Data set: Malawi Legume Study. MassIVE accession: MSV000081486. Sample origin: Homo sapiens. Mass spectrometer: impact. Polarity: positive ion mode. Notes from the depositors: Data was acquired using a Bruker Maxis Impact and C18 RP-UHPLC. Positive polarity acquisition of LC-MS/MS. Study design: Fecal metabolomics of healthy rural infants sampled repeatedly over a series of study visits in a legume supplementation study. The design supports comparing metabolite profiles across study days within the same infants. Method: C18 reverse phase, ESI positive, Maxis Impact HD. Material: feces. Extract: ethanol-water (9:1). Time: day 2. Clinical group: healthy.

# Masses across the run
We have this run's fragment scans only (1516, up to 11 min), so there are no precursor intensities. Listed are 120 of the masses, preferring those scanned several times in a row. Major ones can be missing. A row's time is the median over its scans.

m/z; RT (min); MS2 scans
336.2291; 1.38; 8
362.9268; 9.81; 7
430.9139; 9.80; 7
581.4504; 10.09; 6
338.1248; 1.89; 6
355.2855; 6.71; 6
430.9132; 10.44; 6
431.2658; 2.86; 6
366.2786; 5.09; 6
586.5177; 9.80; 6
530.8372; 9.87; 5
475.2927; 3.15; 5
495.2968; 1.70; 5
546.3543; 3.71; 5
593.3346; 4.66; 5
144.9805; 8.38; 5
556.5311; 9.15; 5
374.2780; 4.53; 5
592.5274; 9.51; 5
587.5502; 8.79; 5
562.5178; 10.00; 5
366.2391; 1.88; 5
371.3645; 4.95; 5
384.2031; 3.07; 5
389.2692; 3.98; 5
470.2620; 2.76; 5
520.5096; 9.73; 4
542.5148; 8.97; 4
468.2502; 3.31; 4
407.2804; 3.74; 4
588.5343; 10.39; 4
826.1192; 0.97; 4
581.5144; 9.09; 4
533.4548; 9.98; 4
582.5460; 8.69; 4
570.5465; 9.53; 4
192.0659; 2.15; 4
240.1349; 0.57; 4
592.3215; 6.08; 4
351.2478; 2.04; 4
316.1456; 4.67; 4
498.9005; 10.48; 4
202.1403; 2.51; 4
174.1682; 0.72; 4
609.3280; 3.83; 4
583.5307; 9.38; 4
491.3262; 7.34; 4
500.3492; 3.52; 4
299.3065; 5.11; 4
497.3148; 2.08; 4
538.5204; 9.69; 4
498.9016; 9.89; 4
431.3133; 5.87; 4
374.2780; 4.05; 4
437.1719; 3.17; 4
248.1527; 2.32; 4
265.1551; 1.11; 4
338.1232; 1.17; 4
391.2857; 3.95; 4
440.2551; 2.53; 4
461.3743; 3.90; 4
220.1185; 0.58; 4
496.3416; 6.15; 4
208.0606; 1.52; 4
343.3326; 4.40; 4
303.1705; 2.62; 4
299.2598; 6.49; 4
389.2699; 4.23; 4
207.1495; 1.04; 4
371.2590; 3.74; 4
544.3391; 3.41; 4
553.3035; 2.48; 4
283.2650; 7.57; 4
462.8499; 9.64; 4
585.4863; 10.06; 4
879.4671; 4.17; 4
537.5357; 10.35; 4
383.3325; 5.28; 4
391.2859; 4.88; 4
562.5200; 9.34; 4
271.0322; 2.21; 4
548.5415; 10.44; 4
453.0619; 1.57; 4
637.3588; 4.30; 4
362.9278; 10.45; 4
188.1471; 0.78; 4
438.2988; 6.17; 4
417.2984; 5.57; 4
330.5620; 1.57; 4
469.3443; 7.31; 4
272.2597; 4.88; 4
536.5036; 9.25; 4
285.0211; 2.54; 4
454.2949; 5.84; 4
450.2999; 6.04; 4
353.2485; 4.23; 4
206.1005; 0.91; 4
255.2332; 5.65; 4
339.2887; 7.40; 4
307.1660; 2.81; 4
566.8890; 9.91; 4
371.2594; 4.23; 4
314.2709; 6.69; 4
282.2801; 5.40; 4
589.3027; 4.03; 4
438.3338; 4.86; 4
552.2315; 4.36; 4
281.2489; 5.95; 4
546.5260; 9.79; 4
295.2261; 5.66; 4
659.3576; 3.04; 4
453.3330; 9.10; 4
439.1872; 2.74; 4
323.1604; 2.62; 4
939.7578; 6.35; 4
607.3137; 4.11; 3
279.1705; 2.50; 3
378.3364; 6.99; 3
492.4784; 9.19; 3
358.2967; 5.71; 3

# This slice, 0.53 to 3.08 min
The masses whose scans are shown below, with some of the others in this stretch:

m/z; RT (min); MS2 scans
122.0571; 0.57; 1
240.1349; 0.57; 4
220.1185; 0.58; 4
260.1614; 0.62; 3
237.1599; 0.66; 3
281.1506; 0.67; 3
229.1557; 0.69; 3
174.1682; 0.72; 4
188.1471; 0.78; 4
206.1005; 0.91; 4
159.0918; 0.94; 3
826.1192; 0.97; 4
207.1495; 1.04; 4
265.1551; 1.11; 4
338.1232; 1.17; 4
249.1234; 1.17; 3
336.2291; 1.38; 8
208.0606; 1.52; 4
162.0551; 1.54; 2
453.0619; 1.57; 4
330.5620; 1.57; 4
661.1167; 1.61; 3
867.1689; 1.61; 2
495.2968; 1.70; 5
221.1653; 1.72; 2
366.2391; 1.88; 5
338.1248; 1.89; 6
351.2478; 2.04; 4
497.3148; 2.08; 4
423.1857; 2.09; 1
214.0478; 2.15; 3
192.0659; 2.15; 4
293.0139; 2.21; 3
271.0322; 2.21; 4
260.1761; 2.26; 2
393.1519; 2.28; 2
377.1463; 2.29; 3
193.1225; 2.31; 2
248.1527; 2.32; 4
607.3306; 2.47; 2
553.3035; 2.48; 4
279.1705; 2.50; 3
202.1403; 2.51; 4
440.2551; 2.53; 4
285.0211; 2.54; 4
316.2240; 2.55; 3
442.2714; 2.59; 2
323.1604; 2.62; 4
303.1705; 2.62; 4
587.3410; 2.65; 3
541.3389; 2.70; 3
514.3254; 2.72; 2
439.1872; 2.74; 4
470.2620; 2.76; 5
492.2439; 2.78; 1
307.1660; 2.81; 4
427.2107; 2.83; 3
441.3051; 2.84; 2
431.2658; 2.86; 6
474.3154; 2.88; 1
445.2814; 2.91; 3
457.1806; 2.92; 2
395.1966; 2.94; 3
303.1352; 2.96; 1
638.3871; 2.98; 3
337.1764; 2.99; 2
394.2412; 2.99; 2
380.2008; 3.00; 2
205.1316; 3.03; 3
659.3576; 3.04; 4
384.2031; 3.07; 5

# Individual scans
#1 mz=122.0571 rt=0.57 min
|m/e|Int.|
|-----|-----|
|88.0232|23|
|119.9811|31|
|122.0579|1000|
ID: Ion formula probably C5H9NNaO+. This ion alone may not settle the call.

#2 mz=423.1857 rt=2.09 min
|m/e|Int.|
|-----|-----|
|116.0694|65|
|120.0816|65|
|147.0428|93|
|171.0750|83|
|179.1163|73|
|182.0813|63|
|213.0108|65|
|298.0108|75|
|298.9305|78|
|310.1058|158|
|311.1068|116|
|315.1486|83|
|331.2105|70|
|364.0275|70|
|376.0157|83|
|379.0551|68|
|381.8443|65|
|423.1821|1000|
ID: Ion formula probably C17H28N4NaO7+. This ion alone may not settle the call. Estimated probability 0.78.
Peak assignments: 120.0816 = C8H10N+; 171.0750 = C5H12N2NaO3+; 179.1163 = C8H16N2NaO+; 182.0813 = C9H12NO3+; 213.0108 = C5H6N2NaO6+; 315.1486 = C16H19N4O3+; 423.1821 = C17H28N4NaO7+ precursor

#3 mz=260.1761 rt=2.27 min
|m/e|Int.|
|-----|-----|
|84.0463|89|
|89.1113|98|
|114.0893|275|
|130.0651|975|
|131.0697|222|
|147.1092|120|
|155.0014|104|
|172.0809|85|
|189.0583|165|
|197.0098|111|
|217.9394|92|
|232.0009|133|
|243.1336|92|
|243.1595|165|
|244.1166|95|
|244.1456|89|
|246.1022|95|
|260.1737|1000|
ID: Ion formula probably C15H22N3O+. A better scan would help confirm this.

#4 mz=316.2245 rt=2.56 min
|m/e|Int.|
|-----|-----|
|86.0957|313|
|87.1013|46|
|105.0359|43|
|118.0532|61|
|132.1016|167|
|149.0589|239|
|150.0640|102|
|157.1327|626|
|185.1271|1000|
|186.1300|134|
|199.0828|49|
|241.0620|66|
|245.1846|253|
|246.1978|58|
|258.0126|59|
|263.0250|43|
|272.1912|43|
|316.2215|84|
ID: C15H30N3O4+; most likely C15H29N3O4 as [M+H]+. No structure assigned. Estimated probability 0.94.
Peak assignments: 86.0957 = C5H12N+; 132.1016 = C6H14NO2+; 157.1327 = C8H17N2O+; 185.1271 = C9H17N2O2+; 245.1846 = C12H25N2O3+ (C3H5NO lost); 316.2215 = C15H30N3O4+ precursor
Possible structures for C15H29N3O4 [M+H]+ (probability): Ala-Leu-Leu, CC(C)CC(NC(=O)C(CC(C)C)NC(=O)C(C)N)C(=O)O: 0.07; Ala-Ile-Leu, CCC(C)C(NC(=O)C(C)N)C(=O)NC(CC(C)C)C(=O)O: 0.04; Ala-Ile-Ile, CCC(C)C(NC(=O)C(NC(=O)C(C)N)C(C)CC)C(=O)O: 0.04; Ala-Leu-Ile, CCC(C)C(NC(=O)C(CC(C)C)NC(=O)C(C)N)C(=O)O: 0.04; something else: 0.81

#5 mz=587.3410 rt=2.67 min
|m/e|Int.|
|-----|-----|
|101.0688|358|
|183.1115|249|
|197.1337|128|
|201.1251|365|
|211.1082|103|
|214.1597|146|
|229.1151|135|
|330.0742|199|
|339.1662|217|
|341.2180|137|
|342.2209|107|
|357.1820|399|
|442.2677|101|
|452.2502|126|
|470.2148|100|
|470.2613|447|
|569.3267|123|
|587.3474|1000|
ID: Ion formula probably C26H47N6O9+. A better scan would help confirm this. Estimated probability 0.79.
Peak assignments: 197.1337 = C15H17+; 201.1251 = C9H17N2O3+; 211.1082 = C10H15N2O3+; 214.1597 = C15H20N+; 229.1151 = C5H17N4O6+; 452.2502 = C21H34N5O6+; 470.2148 = C21H32N3O9+; 470.2613 = C21H36N5O7+; 569.3267 = C26H45N6O8+ (H2O lost); 587.3474 = C26H47N6O9+ precursor

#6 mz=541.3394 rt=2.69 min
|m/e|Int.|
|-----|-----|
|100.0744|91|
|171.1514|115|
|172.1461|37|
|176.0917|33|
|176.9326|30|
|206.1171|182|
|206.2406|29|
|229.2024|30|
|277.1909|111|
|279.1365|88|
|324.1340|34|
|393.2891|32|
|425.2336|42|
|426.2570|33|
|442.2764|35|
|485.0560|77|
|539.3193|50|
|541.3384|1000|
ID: Ion formula probably C30H45N4O5+. A better scan would help confirm this. Estimated probability 0.78.
Peak assignments: 176.0917 = C7H14NO4+; 206.1171 = C12H16NO2+; 229.2024 = C11H25N4O+; 277.1909 = C16H25N2O2+; 324.1340 = C18H18N3O3+; 426.2570 = C28H32N3O+; 541.3384 = C30H45N4O5+ precursor

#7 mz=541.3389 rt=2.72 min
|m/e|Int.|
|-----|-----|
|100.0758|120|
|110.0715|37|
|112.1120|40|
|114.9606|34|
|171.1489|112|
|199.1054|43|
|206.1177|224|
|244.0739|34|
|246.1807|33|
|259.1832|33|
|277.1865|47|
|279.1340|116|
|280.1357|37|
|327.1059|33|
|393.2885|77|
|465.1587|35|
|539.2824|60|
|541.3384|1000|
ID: C30H45N4O5+; most likely C30H44N4O5 as [M+H]+. No structure assigned. Estimated probability 0.77. Class: Phenols. A better scan would help confirm this.
Peak assignments: 100.0758 = C5H10NO+; 110.0715 = C5H8N3+; 112.1120 = C7H14N+; 171.1489 = C9H19N2O+; 199.1054 = C4H15N4O5+; 206.1177 = C12H16NO2+; 246.1807 = C11H24N3O3+; 259.1832 = C16H23N2O+; 277.1865 = C11H25N4O4+; 279.1340 = C14H19N2O4+; 541.3384 = C30H45N4O5+ precursor
Possible structures for C30H44N4O5 [M+H]+ (probability): CC(=O)NCCCNCCCCN(CCCNC(=O)CCc1ccc(O)cc1)C(=O)CCc1ccc(O)cc1 (in silico): 0.14; something else: 0.86

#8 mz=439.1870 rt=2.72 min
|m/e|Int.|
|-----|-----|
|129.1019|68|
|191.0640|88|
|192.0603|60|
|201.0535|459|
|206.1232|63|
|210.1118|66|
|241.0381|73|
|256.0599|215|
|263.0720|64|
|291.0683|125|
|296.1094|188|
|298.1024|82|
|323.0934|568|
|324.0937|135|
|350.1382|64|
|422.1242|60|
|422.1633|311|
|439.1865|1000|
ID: Composition C24H27N2O6+; not identified further. A better scan would help confirm this. Estimated probability 0.93.
Peak assignments: 129.1019 = C6H13N2O+; 201.0535 = C12H9O3+; 210.1118 = C11H16NO3+; 256.0599 = C14H10NO4+; 263.0720 = C17H11O3+; 296.1094 = C21H14NO+; 323.0934 = C19H15O5+; 350.1382 = C21H20NO4+ (C3H7NO2 lost); 422.1633 = C24H24NO6+ (NH3 lost); 439.1865 = C24H27N2O6+ precursor

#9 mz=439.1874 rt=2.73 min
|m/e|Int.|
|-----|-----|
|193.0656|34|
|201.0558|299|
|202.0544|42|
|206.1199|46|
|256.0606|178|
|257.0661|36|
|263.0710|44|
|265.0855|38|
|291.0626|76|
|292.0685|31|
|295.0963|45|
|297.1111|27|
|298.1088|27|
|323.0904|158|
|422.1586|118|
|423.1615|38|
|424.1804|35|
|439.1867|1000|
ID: Composition C24H27N2O6+; not identified further. Estimated probability 0.94.
Peak assignments: 193.0656 = C14H9O+; 201.0558 = C12H9O3+; 206.1199 = C12H16NO2+; 256.0606 = C14H10NO4+; 263.0710 = C17H11O3+; 265.0855 = C17H13O3+; 291.0626 = C13H11N2O6+; 295.0963 = C18H15O4+; 298.1088 = C17H16NO4+; 323.0904 = C19H15O5+; 422.1586 = C24H24NO6+ (NH3 lost); 439.1867 = C24H27N2O6+ precursor

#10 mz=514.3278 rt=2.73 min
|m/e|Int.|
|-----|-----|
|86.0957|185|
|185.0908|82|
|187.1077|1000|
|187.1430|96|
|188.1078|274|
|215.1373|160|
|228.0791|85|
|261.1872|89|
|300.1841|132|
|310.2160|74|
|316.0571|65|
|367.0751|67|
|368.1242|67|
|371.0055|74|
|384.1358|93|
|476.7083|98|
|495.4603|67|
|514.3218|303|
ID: C24H44N5O7+; most likely C24H43N5O7 as [M+H]+. No structure assigned. A better scan would help confirm this. Estimated probability 0.74.
Peak assignments: 86.0957 = C5H12N+; 187.1077 = C8H15N2O3+; 188.1078 = C12H14NO+; 261.1872 = C17H25O2+; 300.1841 = C15H26NO5+; 514.3218 = C24H44N5O7+ precursor

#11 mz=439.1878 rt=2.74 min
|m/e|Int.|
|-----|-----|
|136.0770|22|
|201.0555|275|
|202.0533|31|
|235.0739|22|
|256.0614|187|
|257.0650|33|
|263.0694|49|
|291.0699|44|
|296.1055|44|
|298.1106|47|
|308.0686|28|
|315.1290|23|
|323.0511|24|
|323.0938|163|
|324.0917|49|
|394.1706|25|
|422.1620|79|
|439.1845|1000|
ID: Composition C24H27N2O6+; not identified further. Estimated probability 0.94.
Peak assignments: 136.0770 = C8H10NO+; 201.0555 = C12H9O3+; 256.0614 = C14H10NO4+; 298.1106 = C17H16NO4+; 323.0938 = C19H15O5+; 422.1620 = C24H24NO6+ (NH3 lost); 439.1845 = C24H27N2O6+ precursor

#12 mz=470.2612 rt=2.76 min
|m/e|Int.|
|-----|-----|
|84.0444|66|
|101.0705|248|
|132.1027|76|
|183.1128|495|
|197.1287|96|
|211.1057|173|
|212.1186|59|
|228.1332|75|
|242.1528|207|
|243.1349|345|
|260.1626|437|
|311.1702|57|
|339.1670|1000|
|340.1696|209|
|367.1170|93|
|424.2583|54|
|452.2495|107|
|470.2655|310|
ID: C21H36N5O7+; most likely C21H35N5O7 as [M+H]+. No structure assigned. Estimated probability 0.97.
Peak assignments: 84.0444 = C4H6NO+; 101.0705 = C4H9N2O+; 132.1027 = C6H14NO2+; 183.1128 = C9H15N2O2+; 197.1287 = C10H17N2O2+; 212.1186 = C13H14N3+; 243.1349 = C11H19N2O4+; 311.1702 = C14H23N4O4+; 339.1670 = C15H23N4O5+; 424.2583 = C20H34N5O5+ (CH2O2 lost); 452.2495 = C21H34N5O6+ (H2O lost); 470.2655 = C21H36N5O7+ precursor
Possible structures for C21H35N5O7 [M+H]+ (probability): CC(C)CC(NC(=O)C(CCC(N)=O)NC(=O)C(NC(=O)C1CCC(=O)N1)C(C)C)C(=O)O (in silico): 0.12; CCC(C)C(NC(=O)C(CCC(N)=O)NC(=O)C(NC(=O)C1CCC(=O)N1)C(C)C)C(=O)O (in silico): 0.07; something else: 0.81

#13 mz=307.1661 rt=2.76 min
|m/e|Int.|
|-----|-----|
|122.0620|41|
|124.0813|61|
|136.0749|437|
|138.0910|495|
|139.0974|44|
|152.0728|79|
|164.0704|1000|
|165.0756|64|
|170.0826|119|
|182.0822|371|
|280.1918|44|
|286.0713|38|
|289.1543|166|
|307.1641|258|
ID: Composition C16H23N2O4+; not identified further. Estimated probability 0.99.
Peak assignments: 136.0749 = C8H10NO+; 138.0910 = C8H12NO+; 164.0704 = C9H10NO2+; 170.0826 = C8H12NO3+; 182.0822 = C9H12NO3+; 289.1543 = C16H21N2O3+ (H2O lost); 307.1641 = C16H23N2O4+ precursor

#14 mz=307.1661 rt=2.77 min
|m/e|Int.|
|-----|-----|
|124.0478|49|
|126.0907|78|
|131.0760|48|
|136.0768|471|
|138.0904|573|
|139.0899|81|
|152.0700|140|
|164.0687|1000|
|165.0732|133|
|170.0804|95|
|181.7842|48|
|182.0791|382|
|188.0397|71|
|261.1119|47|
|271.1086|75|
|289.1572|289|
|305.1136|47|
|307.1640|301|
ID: Composition C16H23N2O4+; not identified further.

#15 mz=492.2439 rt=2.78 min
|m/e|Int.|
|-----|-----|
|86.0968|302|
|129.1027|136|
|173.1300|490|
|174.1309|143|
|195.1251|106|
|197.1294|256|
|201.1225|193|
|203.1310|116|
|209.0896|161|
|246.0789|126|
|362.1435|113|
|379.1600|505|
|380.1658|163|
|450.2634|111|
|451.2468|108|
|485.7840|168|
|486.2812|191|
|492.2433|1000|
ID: Comes out with scan 12, and together they fit one molecule, C21H35N5O7, as [M+H]+ there and [M+Na]+ here. That would make the ion C21H35N5NaO7+.
Peak assignments: 86.0968 = C5H12N+; 129.1027 = C6H13N2O+; 362.1435 = C14H21N5NaO5+; 492.2433 = C21H35N5NaO7+ precursor

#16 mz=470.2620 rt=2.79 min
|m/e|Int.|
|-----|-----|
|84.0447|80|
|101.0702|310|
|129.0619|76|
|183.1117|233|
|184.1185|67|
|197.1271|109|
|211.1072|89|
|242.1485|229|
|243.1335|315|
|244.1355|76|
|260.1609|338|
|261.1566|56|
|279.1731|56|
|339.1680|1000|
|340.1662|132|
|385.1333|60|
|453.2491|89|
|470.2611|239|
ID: C26H36N3O5+; most likely C26H35N3O5 as [M+H]+. No structure assigned. A better scan would help confirm this. Estimated probability 0.83.
Peak assignments: 84.0447 = C4H6NO+; 101.0702 = C4H9N2O+; 183.1117 = C9H15N2O2+; 197.1271 = C10H17N2O2+; 211.1072 = C10H15N2O3+; 242.1485 = C11H20N3O3+; 243.1335 = C11H19N2O4+; 260.1609 = C11H22N3O4+; 339.1680 = C20H23N2O3+; 340.1662 = C19H22N3O3+; 470.2611 = C26H36N3O5+ precursor
Possible structures for C26H35N3O5 [M+H]+ (probability): COc1cc(C=CC(=O)NCCCCNCCCNC(=O)CCc2ccc(O)cc2)ccc1O (in silico): 0.11; COc1cc(C=CC(=O)NCCCNCCCCNC(=O)CCc2ccc(O)cc2)ccc1O (in silico): 0.06; something else: 0.83

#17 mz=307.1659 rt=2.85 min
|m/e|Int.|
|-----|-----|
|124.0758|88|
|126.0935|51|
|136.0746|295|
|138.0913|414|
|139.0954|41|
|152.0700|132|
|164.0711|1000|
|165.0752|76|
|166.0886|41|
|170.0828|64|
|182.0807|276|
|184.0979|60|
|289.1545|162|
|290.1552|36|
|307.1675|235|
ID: Composition C16H23N2O4+; not identified further. Estimated probability 0.99.
Peak assignments: 124.0758 = C7H10NO+; 136.0746 = C8H10NO+; 138.0913 = C8H12NO+; 152.0700 = C8H10NO2+; 164.0711 = C9H10NO2+; 170.0828 = C8H12NO3+; 182.0807 = C9H12NO3+; 184.0979 = C9H14NO3+; 289.1545 = C16H21N2O3+ (H2O lost); 307.1675 = C16H23N2O4+ precursor

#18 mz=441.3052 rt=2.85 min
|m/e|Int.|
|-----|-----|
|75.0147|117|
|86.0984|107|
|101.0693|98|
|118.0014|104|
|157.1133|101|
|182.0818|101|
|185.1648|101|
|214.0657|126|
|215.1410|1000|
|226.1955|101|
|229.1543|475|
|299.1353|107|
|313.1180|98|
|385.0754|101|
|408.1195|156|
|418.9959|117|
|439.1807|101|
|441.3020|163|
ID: Ion formula probably C22H41N4O5+. A better scan would help confirm this. Estimated probability 0.68.
Peak assignments: 182.0818 = C9H12NO3+; 185.1648 = C10H21N2O+; 215.1410 = C10H19N2O3+; 229.1543 = C11H21N2O3+; 299.1353 = C12H19N4O5+

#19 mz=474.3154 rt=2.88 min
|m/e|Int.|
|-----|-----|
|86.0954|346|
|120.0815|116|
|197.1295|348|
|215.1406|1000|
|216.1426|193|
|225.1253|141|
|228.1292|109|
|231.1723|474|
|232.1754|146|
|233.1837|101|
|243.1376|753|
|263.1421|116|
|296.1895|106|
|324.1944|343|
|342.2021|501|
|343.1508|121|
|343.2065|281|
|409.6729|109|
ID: Small ions: 120.0815 C8H10N+, 86.0954 C5H12N+.

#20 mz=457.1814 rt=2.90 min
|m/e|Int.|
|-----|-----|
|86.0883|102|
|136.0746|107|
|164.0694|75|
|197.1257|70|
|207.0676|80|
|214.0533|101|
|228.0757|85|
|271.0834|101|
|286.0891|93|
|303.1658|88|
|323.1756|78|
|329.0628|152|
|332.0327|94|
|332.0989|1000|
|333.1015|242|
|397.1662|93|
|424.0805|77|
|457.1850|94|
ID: No confident match or formula.

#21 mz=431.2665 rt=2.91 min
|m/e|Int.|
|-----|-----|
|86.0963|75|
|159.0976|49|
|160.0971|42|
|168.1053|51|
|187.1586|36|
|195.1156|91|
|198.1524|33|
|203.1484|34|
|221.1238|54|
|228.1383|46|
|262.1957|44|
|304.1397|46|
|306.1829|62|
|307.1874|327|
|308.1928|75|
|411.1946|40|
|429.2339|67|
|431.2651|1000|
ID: Small ions: 86.0963 C5H12N+.

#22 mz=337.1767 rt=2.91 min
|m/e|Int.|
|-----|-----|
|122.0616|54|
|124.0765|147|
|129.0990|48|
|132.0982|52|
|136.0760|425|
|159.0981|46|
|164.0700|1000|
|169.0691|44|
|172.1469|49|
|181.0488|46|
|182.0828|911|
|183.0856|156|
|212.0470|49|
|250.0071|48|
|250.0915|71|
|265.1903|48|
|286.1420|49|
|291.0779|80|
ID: C17H25N2O5+; most likely C17H24N2O5 as [M+H]+. No structure assigned. A better scan would help confirm this. Estimated probability 0.73.
Peak assignments: 122.0616 = C7H8NO+; 124.0765 = C7H10NO+; 136.0760 = C8H10NO+; 164.0700 = C9H10NO2+; 181.0488 = C9H9O4+; 182.0828 = C9H12NO3+; 265.1903 = C15H25N2O2+ (C2O3 lost)

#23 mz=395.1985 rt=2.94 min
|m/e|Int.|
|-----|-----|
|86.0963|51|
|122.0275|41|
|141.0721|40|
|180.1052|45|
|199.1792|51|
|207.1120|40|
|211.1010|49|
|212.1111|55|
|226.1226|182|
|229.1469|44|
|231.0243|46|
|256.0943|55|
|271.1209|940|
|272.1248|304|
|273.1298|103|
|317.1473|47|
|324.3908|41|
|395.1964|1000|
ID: C23H27N2O4+; most likely C23H26N2O4 as [M+H]+. No structure assigned. A better scan would help confirm this. Estimated probability 0.70.
Peak assignments: 86.0963 = C5H12N+; 207.1120 = C11H15N2O2+; 226.1226 = C15H16NO+; 317.1473 = C17H21N2O4+ (C6H6 lost); 395.1964 = C23H27N2O4+ precursor

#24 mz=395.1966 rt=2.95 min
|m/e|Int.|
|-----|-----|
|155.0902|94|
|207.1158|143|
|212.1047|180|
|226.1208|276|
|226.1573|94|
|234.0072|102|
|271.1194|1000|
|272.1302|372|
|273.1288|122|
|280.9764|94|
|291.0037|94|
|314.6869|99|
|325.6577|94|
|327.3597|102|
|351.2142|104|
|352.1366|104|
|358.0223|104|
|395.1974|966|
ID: C23H27N2O4+; most likely C23H26N2O4 as [M+H]+. No structure assigned. A better scan would help confirm this. Estimated probability 0.77.
Peak assignments: 207.1158 = C16H15+; 272.1302 = C16H18NO3+; 273.1288 = C20H17O+; 395.1974 = C23H27N2O4+ precursor

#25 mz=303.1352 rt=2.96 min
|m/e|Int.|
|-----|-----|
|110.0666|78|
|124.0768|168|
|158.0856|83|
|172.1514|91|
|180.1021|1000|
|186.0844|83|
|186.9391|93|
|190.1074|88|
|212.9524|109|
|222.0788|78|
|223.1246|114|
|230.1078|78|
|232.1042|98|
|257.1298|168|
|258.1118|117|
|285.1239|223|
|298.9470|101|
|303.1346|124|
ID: Ion formula probably C16H19N2O4+. Estimated probability 0.76.
Peak assignments: 124.0768 = C7H10NO+; 180.1021 = C10H14NO2+; 223.1246 = C15H15N2+ (CH4O4 lost); 257.1298 = C15H17N2O2+ (CH2O2 lost); 258.1118 = C15H16NO3+ (CH3NO lost); 285.1239 = C16H17N2O3+ (H2O lost); 303.1346 = C16H19N2O4+ precursor

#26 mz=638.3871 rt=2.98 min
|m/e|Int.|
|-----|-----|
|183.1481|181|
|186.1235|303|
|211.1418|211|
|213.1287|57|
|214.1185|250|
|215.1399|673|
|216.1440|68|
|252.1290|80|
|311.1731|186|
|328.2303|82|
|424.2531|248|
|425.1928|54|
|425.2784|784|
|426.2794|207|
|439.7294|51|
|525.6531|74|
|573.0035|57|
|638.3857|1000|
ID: C30H52N7O8+; most likely C30H51N7O8 as [M+H]+. No structure assigned. Estimated probability 0.87.
Peak assignments: 186.1235 = C8H16N3O2+; 211.1418 = C6H19N4O4+; 213.1287 = C15H17O+; 214.1185 = C9H16N3O3+; 215.1399 = C10H19N2O3+; 252.1290 = C7H18N5O5+; 425.1928 = C20H29N2O8+; 638.3857 = C30H52N7O8+ precursor

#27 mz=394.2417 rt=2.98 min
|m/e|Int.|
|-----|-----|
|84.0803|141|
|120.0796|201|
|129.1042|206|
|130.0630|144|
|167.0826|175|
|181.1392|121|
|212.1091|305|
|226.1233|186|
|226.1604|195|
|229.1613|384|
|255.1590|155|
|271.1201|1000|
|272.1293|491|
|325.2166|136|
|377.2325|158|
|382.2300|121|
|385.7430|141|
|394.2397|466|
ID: Ion formula probably C18H36NO8+. This ion alone may not settle the call. Some main peaks are unassigned, so the spectrum may be mixed.

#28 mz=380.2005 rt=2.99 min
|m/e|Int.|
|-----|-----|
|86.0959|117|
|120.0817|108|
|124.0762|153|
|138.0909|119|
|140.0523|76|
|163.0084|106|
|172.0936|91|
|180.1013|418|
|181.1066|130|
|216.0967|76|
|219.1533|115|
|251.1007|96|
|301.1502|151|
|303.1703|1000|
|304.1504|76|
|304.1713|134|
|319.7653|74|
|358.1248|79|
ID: Small ions: 120.0817 C8H10N+, 86.0959 C5H12N+. Tentative formulas, best first: C19H30N3O3S+ 0.08.

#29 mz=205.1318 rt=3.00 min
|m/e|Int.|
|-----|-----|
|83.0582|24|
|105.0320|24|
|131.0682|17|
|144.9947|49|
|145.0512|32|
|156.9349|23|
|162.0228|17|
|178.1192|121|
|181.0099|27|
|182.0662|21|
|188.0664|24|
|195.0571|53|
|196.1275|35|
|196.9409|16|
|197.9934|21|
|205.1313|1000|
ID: Ion formula probably C10H18N2NaO+. A better scan would help confirm this.

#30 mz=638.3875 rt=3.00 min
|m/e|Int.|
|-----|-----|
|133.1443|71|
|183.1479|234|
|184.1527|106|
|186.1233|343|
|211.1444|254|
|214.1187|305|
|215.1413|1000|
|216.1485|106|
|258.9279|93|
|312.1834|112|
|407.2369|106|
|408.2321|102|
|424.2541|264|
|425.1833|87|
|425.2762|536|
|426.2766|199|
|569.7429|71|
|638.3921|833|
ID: C30H52N7O8+; most likely C30H51N7O8 as [M+H]+. No structure assigned. Estimated probability 0.84. Class: Polypeptides.
Peak assignments: 133.1443 = C5H17N4+; 186.1233 = C8H16N3O2+; 211.1444 = C11H19N2O2+; 214.1187 = C9H16N3O3+; 216.1485 = C13H18N3+; 408.2321 = C17H34N3O8+; 425.1833 = C17H25N6O7+; 638.3921 = C30H52N7O8+ precursor

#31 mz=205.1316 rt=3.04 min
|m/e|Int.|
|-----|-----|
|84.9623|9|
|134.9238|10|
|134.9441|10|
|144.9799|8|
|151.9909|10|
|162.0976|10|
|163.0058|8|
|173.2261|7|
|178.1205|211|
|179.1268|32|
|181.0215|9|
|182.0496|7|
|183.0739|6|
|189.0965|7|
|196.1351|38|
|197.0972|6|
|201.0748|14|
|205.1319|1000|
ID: Composition C10H18N2NaO+; not identified further. A better scan would help confirm this. Estimated probability 0.91.
Peak assignments: 178.1205 = C9H17NNaO+ (HCN lost); 205.1319 = C10H18N2NaO+ precursor

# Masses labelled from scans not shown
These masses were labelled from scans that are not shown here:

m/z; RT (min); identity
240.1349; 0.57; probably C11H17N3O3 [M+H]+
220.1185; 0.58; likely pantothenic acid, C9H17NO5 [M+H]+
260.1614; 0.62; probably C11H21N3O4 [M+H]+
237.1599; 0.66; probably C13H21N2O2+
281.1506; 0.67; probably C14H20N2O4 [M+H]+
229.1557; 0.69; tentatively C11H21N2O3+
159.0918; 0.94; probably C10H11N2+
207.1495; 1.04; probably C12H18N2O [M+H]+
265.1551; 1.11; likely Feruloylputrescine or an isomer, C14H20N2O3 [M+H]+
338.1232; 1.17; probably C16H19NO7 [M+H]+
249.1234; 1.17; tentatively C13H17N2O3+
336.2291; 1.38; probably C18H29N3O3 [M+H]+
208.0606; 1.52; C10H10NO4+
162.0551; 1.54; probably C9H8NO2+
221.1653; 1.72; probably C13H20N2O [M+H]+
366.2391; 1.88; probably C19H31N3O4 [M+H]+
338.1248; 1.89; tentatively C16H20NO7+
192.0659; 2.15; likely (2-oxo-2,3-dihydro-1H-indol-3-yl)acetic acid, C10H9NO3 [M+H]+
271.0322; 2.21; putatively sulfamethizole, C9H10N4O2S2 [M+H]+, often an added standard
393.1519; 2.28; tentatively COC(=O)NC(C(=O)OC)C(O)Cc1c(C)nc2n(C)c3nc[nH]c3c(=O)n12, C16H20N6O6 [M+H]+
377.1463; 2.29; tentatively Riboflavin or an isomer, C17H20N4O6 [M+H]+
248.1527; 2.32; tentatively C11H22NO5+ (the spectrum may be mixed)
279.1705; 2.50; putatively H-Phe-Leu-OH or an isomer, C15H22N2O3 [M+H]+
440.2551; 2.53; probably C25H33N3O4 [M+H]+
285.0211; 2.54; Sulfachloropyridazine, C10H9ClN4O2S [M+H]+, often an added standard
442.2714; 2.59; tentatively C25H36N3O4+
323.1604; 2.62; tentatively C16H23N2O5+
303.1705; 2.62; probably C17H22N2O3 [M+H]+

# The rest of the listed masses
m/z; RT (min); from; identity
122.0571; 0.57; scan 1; tentatively C5H9NNaO+
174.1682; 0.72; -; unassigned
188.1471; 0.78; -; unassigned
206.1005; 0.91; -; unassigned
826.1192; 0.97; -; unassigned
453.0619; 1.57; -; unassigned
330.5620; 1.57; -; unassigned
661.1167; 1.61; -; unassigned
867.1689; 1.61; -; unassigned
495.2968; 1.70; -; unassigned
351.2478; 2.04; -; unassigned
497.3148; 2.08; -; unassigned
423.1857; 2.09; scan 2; tentatively C17H28N4NaO7+
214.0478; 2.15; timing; probably [M+Na]+ of the molecule that gives 192.0659 (likely (2-oxo-2,3-dihydro-1H-indol-3-yl)acetic acid)
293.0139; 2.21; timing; probably [M+Na]+ of the molecule that gives 271.0322 (putatively sulfamethizole), often an added standard
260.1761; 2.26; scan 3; tentatively C15H22N3O+
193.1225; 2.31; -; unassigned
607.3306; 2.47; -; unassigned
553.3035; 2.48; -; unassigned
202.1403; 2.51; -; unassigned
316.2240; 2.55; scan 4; probably C15H29N3O4 [M+H]+
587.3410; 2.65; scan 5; tentatively C26H47N6O9+
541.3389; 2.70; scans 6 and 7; probably C30H44N4O5 [M+H]+
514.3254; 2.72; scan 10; probably C24H43N5O7 [M+H]+
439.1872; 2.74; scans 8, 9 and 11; probably C24H27N2O6+
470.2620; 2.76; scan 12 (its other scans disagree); probably C21H35N5O7 [M+H]+
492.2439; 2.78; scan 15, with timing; probably [M+Na]+ of the molecule that gives 470.2620 (C21H35N5O7)
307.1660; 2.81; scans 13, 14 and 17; C16H23N2O4+
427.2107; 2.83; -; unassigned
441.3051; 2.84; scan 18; tentatively C22H41N4O5+
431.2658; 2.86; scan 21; unassigned
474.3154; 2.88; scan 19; unassigned
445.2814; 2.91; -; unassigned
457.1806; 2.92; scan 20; unassigned
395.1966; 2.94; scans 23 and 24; probably C23H26N2O4 [M+H]+
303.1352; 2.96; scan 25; tentatively C16H19N2O4+
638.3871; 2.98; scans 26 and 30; probably C30H51N7O8 [M+H]+
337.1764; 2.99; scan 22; probably C17H24N2O5 [M+H]+
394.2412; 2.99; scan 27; tentatively C18H36NO8+ (the spectrum may be mixed)
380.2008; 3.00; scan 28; unassigned
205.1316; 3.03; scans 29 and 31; tentatively C10H18N2NaO+
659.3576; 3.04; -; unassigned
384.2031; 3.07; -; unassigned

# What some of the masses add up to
- At 2.15 min, 2 masses probably come from one molecule, likely (2-oxo-2,3-dihydro-1H-indol-3-yl)acetic acid (C10H9NO3): 192.0659 [M+H]+ and 214.0478 [M+Na]+.
- At 2.21 min, 2 masses probably come from one molecule, putatively sulfamethizole (C9H10N4O2S2), often an added standard: 271.0322 [M+H]+ and 293.0139 [M+Na]+.
- At 2.76 min, 2 masses probably come from one molecule, C21H35N5O7: 470.2620 [M+H]+ and 492.2439 [M+Na]+.